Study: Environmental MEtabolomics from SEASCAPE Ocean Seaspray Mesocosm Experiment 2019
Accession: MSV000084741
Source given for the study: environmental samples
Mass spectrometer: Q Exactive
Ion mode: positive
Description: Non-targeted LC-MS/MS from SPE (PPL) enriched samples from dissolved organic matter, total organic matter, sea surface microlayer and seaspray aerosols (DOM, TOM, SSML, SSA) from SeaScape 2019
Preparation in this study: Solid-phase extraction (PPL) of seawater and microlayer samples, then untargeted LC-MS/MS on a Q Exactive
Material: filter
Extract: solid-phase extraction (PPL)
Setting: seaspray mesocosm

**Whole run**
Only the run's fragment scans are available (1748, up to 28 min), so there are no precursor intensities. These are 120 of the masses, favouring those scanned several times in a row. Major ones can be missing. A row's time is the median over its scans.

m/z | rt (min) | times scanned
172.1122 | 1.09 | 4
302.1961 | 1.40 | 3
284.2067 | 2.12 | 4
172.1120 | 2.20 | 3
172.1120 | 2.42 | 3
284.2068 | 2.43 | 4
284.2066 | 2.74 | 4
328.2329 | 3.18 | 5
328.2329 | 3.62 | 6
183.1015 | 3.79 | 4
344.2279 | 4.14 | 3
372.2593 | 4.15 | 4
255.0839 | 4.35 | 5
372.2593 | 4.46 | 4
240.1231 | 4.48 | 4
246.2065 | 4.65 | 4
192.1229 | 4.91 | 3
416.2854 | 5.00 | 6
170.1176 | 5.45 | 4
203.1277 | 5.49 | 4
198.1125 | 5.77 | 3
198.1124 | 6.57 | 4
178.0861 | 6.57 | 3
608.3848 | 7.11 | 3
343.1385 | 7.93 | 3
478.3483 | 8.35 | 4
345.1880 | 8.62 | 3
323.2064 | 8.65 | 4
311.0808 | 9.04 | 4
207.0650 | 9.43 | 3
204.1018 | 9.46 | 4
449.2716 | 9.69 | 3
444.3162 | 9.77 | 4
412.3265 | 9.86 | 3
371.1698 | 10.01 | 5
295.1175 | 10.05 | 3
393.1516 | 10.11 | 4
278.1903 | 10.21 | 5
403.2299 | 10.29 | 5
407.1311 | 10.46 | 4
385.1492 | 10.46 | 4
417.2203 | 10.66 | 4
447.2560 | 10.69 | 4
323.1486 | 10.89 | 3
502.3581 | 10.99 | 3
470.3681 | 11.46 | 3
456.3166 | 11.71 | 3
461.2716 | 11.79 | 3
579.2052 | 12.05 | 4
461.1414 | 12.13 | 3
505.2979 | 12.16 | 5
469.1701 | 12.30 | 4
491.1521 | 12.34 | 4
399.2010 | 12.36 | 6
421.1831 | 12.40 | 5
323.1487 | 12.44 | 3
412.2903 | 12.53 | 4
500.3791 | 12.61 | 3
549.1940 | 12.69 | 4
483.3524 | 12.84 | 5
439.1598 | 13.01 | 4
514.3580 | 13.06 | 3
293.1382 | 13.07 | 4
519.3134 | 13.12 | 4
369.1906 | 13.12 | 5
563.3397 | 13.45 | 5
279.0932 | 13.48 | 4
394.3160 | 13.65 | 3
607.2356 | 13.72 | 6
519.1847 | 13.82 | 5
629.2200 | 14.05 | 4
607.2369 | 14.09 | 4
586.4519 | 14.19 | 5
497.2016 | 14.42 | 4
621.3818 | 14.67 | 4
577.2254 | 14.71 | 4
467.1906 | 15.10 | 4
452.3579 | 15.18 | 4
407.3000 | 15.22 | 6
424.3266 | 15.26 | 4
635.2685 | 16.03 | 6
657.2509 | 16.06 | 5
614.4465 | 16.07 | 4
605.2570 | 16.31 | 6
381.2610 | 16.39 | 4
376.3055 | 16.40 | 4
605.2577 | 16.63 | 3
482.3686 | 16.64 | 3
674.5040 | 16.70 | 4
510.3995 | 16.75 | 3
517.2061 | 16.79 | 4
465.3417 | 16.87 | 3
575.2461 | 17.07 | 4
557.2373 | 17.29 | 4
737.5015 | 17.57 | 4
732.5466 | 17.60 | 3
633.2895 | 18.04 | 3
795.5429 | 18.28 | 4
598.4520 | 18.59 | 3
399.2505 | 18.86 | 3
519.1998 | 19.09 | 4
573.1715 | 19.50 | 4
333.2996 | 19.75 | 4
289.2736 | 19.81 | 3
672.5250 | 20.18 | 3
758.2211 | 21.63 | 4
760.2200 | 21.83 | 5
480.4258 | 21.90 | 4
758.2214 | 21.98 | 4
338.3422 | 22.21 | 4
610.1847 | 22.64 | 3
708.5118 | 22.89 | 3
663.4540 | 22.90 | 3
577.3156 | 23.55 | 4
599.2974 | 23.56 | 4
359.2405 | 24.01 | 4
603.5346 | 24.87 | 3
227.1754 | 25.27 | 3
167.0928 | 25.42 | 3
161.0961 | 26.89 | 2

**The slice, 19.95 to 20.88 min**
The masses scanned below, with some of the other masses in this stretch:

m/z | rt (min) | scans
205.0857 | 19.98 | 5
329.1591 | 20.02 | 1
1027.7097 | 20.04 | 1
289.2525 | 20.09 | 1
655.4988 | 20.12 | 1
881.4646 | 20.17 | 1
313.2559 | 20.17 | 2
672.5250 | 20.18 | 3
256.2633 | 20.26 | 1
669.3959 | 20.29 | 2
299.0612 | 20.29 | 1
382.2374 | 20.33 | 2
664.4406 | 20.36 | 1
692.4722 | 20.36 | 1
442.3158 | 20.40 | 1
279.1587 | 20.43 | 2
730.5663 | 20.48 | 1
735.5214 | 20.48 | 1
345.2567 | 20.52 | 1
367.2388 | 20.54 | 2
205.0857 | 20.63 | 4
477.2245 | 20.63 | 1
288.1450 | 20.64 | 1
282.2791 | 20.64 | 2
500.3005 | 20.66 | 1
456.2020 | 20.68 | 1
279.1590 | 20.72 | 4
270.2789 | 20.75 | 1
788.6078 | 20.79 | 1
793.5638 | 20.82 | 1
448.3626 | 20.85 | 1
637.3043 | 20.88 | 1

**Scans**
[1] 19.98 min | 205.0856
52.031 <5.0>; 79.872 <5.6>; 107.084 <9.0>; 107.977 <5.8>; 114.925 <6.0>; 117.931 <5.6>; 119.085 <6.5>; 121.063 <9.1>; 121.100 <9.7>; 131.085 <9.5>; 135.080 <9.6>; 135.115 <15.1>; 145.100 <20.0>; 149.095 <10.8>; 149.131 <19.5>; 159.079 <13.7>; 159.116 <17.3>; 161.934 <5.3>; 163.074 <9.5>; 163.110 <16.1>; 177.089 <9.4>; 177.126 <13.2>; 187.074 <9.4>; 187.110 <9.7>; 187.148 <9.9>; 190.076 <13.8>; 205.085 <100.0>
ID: Ion formula C12H13O3+; adduct and structure open.

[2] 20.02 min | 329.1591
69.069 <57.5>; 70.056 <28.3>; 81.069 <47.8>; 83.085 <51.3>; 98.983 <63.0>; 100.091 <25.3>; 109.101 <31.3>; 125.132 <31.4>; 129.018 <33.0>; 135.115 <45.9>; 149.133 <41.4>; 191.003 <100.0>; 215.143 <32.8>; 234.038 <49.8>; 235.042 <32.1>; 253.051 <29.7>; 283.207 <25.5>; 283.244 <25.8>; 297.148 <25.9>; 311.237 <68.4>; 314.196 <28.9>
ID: Ion formula probably C16H25O7+. This scan alone may not settle the call.

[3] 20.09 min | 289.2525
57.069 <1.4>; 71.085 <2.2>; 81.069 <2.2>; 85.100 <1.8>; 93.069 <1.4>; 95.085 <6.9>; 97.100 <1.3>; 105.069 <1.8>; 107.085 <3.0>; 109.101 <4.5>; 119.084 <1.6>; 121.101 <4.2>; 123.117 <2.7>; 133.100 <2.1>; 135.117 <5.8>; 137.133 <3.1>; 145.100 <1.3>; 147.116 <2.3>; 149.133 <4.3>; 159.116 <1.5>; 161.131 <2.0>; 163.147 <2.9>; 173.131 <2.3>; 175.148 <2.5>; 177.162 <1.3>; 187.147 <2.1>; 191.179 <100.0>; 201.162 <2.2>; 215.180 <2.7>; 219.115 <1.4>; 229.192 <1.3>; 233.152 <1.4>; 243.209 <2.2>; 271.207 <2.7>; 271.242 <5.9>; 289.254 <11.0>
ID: Ion formula C20H33O+; adduct and structure open.
Fragment ions:
- 95.085 = C7H11+
- 109.101 = C8H13+
- 121.101 = C9H13+
- 135.117 = C10H15+
- 149.133 = C11H17+
- 191.179 = C14H23+ loss of C6H10O
- 271.242 = C20H31+ loss of H2O
- 289.254 = C20H33O+ (precursor)

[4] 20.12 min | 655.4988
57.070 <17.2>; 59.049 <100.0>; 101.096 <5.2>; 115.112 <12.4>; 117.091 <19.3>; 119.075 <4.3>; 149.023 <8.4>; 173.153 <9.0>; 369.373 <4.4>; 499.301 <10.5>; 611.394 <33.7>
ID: Likely formula C34H70O11 ([M+H]+, ion C34H71O11+). Likely class: Organooxygen compounds.
Fragment ions:
- 57.070 = C4H9+
- 59.049 = C3H7O+
- 101.096 = C6H13O+
- 115.112 = C7H15O+
- 117.091 = C6H13O2+
- 149.023 = C8H5O3+
- 173.153 = C10H21O2+
- 369.373 = C24H49O2+
Structure candidates for C34H70O11 [M+H]+, most likely first:
- CCCCOC(C)COC(C)COC(C)COC(C)COC(C)COC(C)COC(C)COC(C)COC(C)COC(C)CO: 0.26
- CCCCOCC(C)OCC(C)OCC(C)OCC(C)OCC(C)OCC(C)OCC(C)OCC(C)OCC(C)OCC(C)O (in silico): 0.08
- not listed: 0.66

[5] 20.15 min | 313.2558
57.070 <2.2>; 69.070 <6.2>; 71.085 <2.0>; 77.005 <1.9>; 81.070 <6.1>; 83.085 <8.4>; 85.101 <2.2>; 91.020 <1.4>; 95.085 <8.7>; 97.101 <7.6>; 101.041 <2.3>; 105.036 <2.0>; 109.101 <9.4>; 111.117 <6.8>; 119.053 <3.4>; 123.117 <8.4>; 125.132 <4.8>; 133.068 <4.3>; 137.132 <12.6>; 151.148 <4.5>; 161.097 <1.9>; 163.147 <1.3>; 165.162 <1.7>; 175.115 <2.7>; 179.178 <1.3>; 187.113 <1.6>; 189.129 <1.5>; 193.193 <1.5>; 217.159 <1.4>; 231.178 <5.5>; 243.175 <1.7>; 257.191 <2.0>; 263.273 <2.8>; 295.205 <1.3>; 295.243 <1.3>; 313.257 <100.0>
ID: Ion formula probably C19H37OS+.
Fragment ions:
- 57.070 = C4H9+
- 69.070 = C5H9+
- 71.085 = C5H11+
- 77.005 = C2H5OS+
- 81.070 = C6H9+
- 83.085 = C6H11+
- 85.101 = C6H13+
- 91.020 = C3H7OS+
- 95.085 = C7H11+
- 97.101 = C7H13+
- 101.041 = C5H9S+
- 105.036 = C4H9OS+
- 109.101 = C8H13+
- 111.117 = C8H15+
- 119.053 = C5H11OS+
- 123.117 = C9H15+
- 125.132 = C9H17+
- 133.068 = C6H13OS+
- 137.132 = C10H17+
- 151.148 = C11H19+
- 163.147 = C12H19+
- 175.115 = C9H19OS+
- 179.178 = C13H23+
- 231.178 = C13H27OS+ loss of C6H10
- 263.273 = C19H35+ loss of H2OS
- 313.257 = C19H37OS+ (precursor)

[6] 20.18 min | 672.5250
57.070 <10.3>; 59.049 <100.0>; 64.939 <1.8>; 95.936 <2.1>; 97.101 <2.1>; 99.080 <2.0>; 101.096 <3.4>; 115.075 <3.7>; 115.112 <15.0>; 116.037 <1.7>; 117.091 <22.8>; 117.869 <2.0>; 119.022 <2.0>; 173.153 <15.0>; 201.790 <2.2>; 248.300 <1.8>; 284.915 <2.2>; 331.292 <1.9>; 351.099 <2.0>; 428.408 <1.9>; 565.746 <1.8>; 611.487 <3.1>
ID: Elutes with scan 4, and the two masses fit one molecule, C34H70O11, as [M+H]+ there and [M+NH4]+ here. The ion is then C34H74NO11+.
Fragment ions:
- 57.070 = C4H9+
- 59.049 = C3H7O+
- 115.112 = C7H15O+
- 117.091 = C6H13O2+
- 173.153 = C10H21O2+
Structure candidates for C34H70O11 [M+NH4]+, most likely first:
- CCCCOC(C)COC(C)COC(C)COC(C)COC(C)COC(C)COC(C)COC(C)COC(C)COC(C)CO: 0.20
- CCCCOCC(C)OCC(C)OCC(C)OCC(C)OCC(C)OCC(C)OCC(C)OCC(C)OCC(C)OCC(C)O (in silico): 0.18
- not listed: 0.62

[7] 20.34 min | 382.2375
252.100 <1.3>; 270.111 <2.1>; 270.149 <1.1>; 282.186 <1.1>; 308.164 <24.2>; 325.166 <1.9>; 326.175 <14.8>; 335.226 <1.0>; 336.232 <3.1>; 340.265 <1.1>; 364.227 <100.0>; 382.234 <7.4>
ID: Likely formula C24H31NO3 ([M+H]+, ion C24H32NO3+).
Fragment ions:
- 308.164 = C20H22NO2+ loss of C4H10O
- 326.175 = C20H24NO3+ loss of C4H8
- 364.227 = C24H30NO2+ loss of H2O
- 382.234 = C24H32NO3+ (precursor)
Structure candidates for C24H31NO3 [M+H]+, most likely first:
- CC(C)=CC1CC(C)C2CCC(C)c3c2c1c(C)c1nc(CCC(=O)O)oc31: 0.25
- not listed: 0.75

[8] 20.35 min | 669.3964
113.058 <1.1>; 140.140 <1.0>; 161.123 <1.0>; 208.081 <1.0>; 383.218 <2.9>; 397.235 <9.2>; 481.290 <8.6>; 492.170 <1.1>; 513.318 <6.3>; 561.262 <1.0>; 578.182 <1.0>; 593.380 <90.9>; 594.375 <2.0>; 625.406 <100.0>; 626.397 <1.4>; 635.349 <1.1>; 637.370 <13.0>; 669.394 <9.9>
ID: Likely formula C37H58O9 ([M+Na]+, ion C37H58NaO9+).
Fragment ions:
- 397.235 = C23H34NaO4+
- 513.318 = C29H46NaO6+
- 593.380 = C35H54NaO6+ loss of C2H4O3
- 625.406 = C36H58NaO7+ loss of CO2
- 637.370 = C36H54NaO8+ loss of CH4O
- 669.394 = C37H58NaO9+ (precursor)

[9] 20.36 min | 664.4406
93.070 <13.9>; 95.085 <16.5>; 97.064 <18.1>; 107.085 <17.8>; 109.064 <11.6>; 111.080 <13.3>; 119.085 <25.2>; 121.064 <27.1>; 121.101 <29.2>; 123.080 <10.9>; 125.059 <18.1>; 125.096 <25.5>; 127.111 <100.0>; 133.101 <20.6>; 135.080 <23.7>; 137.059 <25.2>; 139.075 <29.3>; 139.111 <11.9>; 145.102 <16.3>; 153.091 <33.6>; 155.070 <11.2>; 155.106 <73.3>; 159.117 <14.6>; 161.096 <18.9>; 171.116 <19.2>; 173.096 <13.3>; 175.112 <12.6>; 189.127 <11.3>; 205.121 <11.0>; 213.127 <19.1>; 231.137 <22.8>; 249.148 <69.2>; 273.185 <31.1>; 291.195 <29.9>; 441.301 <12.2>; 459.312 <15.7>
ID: Elutes with scan 8, and the two masses fit one molecule, C37H58O9, as [M+Na]+ there and [M+NH4]+ here. So this ion is probably C37H62NO9+.
Fragment ions:
- 93.070 = C7H9+
- 95.085 = C7H11+
- 97.064 = C6H9O+
- 107.085 = C8H11+
- 109.064 = C7H9O+
- 111.080 = C7H11O+
- 119.085 = C9H11+
- 121.064 = C8H9O+
- 121.101 = C9H13+
- 123.080 = C8H11O+
- 125.059 = C7H9O2+
- 125.096 = C8H13O+
- 127.111 = C8H15O+
- 133.101 = C10H13+
- 135.080 = C9H11O+
- 137.059 = C8H9O2+
- 139.075 = C8H11O2+
- 139.111 = C9H15O+
- 145.102 = C11H13+
- 153.091 = C9H13O2+
- 155.070 = C8H11O3+
- 155.106 = C9H15O2+
- 159.117 = C12H15+
- 161.096 = C11H13O+
- 171.116 = C13H15+
- 173.096 = C12H13O+
- 175.112 = C12H15O+
- 189.127 = C13H17O+
- 205.121 = C13H17O2+
- 213.127 = C15H17O+
- 231.137 = C15H19O2+
- 249.148 = C15H21O3+
- 273.185 = C18H25O2+
- 291.195 = C18H27O3+

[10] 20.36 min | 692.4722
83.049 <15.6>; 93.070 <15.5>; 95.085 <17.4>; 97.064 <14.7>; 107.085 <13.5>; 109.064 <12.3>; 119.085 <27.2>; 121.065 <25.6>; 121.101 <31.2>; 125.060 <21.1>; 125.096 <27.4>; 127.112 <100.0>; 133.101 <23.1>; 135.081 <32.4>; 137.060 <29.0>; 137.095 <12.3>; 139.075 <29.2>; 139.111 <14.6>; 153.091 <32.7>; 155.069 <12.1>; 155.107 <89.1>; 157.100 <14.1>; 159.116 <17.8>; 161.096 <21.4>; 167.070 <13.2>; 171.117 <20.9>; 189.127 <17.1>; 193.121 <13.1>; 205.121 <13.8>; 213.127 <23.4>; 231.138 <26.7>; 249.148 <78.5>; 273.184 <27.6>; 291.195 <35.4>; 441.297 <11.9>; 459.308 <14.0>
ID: Ion formula probably C39H66NO9+.
Fragment ions:
- 83.049 = C5H7O+
- 93.070 = C7H9+
- 95.085 = C7H11+
- 97.064 = C6H9O+
- 107.085 = C8H11+
- 109.064 = C7H9O+
- 119.085 = C9H11+
- 121.065 = C8H9O+
- 121.101 = C9H13+
- 125.060 = C7H9O2+
- 125.096 = C8H13O+
- 127.112 = C8H15O+
- 133.101 = C10H13+
- 135.081 = C9H11O+
- 137.060 = C8H9O2+
- 137.095 = C9H13O+
- 139.075 = C8H11O2+
- 139.111 = C9H15O+
- 153.091 = C9H13O2+
- 155.107 = C9H15O2+
- 157.100 = C12H13+
- 159.116 = C12H15+
- 161.096 = C11H13O+
- 167.070 = C9H11O3+
- 171.117 = C13H15+
- 189.127 = C13H17O+
- 193.121 = C12H17O2+
- 213.127 = C15H17O+
- 231.138 = C15H19O2+
- 249.148 = C15H21O3+
- 273.184 = C18H25O2+
- 291.195 = C18H27O3+
- 459.308 = C28H43O5+

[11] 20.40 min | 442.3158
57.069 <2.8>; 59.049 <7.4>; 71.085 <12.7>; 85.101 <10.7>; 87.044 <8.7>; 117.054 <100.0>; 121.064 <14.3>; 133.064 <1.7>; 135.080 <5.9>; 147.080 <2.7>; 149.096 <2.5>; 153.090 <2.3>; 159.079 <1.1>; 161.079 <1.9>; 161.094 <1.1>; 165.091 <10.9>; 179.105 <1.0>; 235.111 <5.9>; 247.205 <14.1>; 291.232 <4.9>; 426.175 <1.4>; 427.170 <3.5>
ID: [M+NH4]+ of C24H40O6; a weak lead is CCCCCCCCCc1ccc(OCCOCCOCCOCC(=O)OC)cc1 or something close to it. Likely class: Phenol ethers.
Fragment ions:
- 59.049 = C3H7O+
- 71.085 = C5H11+
- 85.101 = C6H13+
- 87.044 = C4H7O2+
- 117.054 = C5H9O3+
- 121.064 = C8H9O+
- 135.080 = C9H11O+
- 165.091 = C10H13O2+
- 235.111 = C17H15O+
- 247.205 = C17H27O+
Structure candidates for C24H40O6 [M+NH4]+, most likely first:
- CCCCCCCCCc1ccc(OCCOCCOCCOCC(=O)OC)cc1: 0.43
- CCCCCCC(C)(C)c1ccc(OCCOCCOCCOCC(=O)OC)cc1 (in silico): 0.04
- not listed: 0.53

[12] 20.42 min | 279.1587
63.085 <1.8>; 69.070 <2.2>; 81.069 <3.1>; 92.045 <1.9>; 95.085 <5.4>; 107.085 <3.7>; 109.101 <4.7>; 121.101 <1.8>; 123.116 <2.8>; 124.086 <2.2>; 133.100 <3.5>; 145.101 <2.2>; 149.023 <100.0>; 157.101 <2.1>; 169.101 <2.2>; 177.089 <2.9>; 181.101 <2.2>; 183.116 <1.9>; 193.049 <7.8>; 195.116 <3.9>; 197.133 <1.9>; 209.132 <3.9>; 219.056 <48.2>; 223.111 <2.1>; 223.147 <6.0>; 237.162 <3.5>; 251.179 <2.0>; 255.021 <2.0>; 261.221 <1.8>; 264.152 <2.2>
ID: Likely formula C16H22O4 ([M+H]+, ion C16H23O4+). Likely class: Benzene and substituted derivatives.
Fragment ions:
- 95.085 = C7H11+
- 109.101 = C8H13+
- 149.023 = C8H5O3+
- 193.049 = C10H9O4+ loss of C6H14
Structure candidates for C16H22O4 [M+H]+, most likely first:
- Dibutyl phthalate, CCCCOC(=O)c1ccccc1C(=O)OCCCC: 0.10
- not listed: 0.90

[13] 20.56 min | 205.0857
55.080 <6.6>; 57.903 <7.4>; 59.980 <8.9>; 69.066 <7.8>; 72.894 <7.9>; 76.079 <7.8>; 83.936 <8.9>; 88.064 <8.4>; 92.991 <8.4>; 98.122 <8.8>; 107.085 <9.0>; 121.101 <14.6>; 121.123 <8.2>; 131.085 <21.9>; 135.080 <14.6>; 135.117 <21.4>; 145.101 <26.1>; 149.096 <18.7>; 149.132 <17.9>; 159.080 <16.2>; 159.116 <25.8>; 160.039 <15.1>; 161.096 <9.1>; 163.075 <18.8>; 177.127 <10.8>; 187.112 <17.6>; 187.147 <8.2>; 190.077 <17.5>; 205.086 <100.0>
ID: Ion formula C12H13O3+; adduct and structure open.

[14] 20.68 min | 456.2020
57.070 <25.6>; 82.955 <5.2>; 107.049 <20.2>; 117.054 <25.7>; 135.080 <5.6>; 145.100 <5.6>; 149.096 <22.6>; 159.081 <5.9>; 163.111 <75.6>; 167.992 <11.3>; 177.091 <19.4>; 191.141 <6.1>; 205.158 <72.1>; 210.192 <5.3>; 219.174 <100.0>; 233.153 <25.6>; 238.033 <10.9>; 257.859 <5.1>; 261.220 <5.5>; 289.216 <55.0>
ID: Ion formula probably C26H34NO2S2+.
Fragment ions:
- 57.070 = C4H9+
- 107.049 = C7H7O+
- 135.080 = C9H11O+
- 145.100 = C11H13+
- 149.096 = C10H13O+
- 159.081 = C11H11O+
- 163.111 = C11H15O+
- 177.091 = C11H13O2+
- 205.158 = C14H21O+
- 219.174 = C15H23O+
- 233.153 = C15H21O2+
- 261.220 = C18H29O+
- 289.216 = C19H29O2+

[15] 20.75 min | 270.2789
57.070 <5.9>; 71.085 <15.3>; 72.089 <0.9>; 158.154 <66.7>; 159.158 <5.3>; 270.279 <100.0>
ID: Likely formula C17H35NO ([M+H]+, ion C17H36NO+).
Fragment ions:
- 57.070 = C4H9+
- 71.085 = C5H11+
- 158.154 = C9H20NO+
- 270.279 = C17H36NO+ (precursor)
Structure candidates for C17H35NO [M+H]+, most likely first:
- N,N-bis(2-ethylhexyl)formamide, CCCCC(CC)CN(C=O)CC(CC)CCCC: 0.28
- N,N-dioctylformamide, CCCCCCCCN(C=O)CCCCCCCC: 0.06
- N-octylnonanamide, CCCCCCCCNC(=O)CCCCCCCC: 0.04
- not listed: 0.62

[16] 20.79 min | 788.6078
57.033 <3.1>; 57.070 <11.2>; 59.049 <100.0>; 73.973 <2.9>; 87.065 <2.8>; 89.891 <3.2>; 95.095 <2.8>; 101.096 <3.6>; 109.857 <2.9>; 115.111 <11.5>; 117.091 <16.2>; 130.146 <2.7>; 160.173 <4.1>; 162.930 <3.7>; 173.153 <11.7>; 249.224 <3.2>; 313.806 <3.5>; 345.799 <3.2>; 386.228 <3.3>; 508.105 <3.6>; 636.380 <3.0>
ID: Likely formula C40H82O13 ([M+NH4]+, ion C40H86NO13+). Likely class: Organooxygen compounds.
Fragment ions:
- 57.070 = C4H9+
- 59.049 = C3H7O+
- 115.111 = C7H15O+
- 117.091 = C6H13O2+
- 173.153 = C10H21O2+
Structure candidates for C40H82O13 [M+NH4]+, most likely first:
- CCCCOCC(C)OCC(C)OCC(C)OCC(C)OCC(C)OCC(C)OCC(C)OCC(C)OCC(C)OCC(C)OCC(C)OCC(C)O: 0.40
- CCCCOC(C)COC(C)COC(C)COC(C)COC(C)COC(C)COC(C)COC(C)COC(C)COC(C)COC(C)COC(C)CO: 0.26
- not listed: 0.34

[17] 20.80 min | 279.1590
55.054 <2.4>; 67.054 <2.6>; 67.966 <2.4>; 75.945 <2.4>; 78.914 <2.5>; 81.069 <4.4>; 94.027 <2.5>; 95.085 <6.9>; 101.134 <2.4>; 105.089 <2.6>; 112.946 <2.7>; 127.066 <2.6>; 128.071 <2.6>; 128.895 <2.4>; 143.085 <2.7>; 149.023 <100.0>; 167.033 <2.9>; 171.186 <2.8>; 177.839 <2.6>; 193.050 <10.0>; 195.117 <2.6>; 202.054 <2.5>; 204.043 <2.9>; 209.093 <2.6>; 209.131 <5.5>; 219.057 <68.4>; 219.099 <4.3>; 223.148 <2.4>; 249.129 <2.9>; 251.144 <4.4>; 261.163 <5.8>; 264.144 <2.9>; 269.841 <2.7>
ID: Likely formula C16H22O4 ([M+H]+, ion C16H23O4+). Likely class: Benzene and substituted derivatives.
Fragment ions:
- 81.069 = C6H9+
- 95.085 = C7H11+
- 149.023 = C8H5O3+
Structure candidates for C16H22O4 [M+H]+, most likely first:
- Dibutyl phthalate, CCCCOC(=O)c1ccccc1C(=O)OCCCC: 0.07
- Diisobutyl phthalate, CC(C)COC(=O)c1ccccc1C(=O)OCC(C)C: 0.06
- Octyl hydrogen phthalate, CCCCCCCCOC(=O)c1ccccc1C(=O)O: 0.04
- not listed: 0.83

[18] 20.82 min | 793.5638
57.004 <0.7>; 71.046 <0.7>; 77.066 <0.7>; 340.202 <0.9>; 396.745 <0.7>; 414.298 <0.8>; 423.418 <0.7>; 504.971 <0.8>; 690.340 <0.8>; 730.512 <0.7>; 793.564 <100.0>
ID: Appears at about the same time as scan 16, and together they fit one molecule, C40H82O13, as [M+NH4]+ there and [M+Na]+ here. So this ion is probably C40H82NaO13+.

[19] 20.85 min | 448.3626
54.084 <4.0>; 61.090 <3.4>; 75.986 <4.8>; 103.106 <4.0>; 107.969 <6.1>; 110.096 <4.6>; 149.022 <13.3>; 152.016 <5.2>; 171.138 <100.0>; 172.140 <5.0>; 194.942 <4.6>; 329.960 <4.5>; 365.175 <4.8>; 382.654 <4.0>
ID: Ion formula probably C24H50NO6+.
Fragment ions:
- 110.096 = C7H12N+
- 171.138 = C10H19O2+

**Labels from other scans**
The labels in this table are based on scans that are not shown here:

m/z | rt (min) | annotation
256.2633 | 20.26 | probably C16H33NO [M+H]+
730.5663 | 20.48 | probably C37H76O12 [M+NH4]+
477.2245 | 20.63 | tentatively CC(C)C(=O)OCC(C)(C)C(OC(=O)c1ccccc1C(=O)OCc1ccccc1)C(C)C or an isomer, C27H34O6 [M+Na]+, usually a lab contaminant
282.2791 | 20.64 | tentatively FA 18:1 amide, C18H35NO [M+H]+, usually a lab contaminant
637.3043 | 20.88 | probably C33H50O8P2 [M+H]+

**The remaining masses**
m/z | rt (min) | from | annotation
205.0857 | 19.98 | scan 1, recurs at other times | probably C12H13O3+ (perhaps background, or a peak's tail)
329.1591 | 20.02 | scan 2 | tentatively C16H25O7+
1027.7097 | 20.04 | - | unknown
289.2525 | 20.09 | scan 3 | C20H33O+
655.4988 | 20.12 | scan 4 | probably C34H70O11 [M+H]+
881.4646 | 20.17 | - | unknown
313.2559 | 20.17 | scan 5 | tentatively C19H37OS+
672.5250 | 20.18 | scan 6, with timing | probably [M+NH4]+ of the molecule that gives 655.4988 (C34H70O11)
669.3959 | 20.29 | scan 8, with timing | probably [M+Na]+ of the molecule that gives 664.4406 (C37H58O9)
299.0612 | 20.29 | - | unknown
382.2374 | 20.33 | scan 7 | probably C24H31NO3 [M+H]+
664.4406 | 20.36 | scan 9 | probably C37H58O9 [M+NH4]+
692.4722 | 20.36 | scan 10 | tentatively C39H66NO9+
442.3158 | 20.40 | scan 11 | tentatively CCCCCCCCCc1ccc(OCCOCCOCCOCC(=O)OC)cc1 or an isomer, C24H40O6 [M+NH4]+, usually a lab contaminant
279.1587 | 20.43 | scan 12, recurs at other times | probably C16H22O4 [M+H]+ (perhaps background, or a peak's tail)
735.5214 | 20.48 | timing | probably [M+Na]+ of the molecule that gives 730.5663 (C37H76O12)
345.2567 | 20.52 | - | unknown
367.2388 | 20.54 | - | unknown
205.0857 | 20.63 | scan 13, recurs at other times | probably C12H13O3+ (perhaps background, or a peak's tail)
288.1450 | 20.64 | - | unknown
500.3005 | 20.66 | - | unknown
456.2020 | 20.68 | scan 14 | tentatively C26H34NO2S2+
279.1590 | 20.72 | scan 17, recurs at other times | probably C16H22O4 [M+H]+ (perhaps background, or a peak's tail)
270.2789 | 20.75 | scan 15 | probably C17H35NO [M+H]+
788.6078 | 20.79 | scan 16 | probably C40H82O13 [M+NH4]+
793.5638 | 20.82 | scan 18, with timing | probably [M+Na]+ of the molecule that gives 788.6078 (C40H82O13)
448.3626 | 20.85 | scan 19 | tentatively C24H50NO6+

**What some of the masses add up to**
- At 20.12 min, 2 masses probably come from one molecule, C34H70O11: 655.4988 [M+H]+ and 672.5250 [M+NH4]+.
- At 20.36 min, 2 masses probably come from one molecule, C37H58O9: 664.4406 [M+NH4]+ and 669.3959 [M+Na]+.
- At 20.48 min, 2 masses probably come from one molecule, C37H76O12: 730.5663 [M+NH4]+ and 735.5214 [M+Na]+.
- At 20.79 min, 2 masses probably come from one molecule, C40H82O13: 788.6078 [M+NH4]+ and 793.5638 [M+Na]+.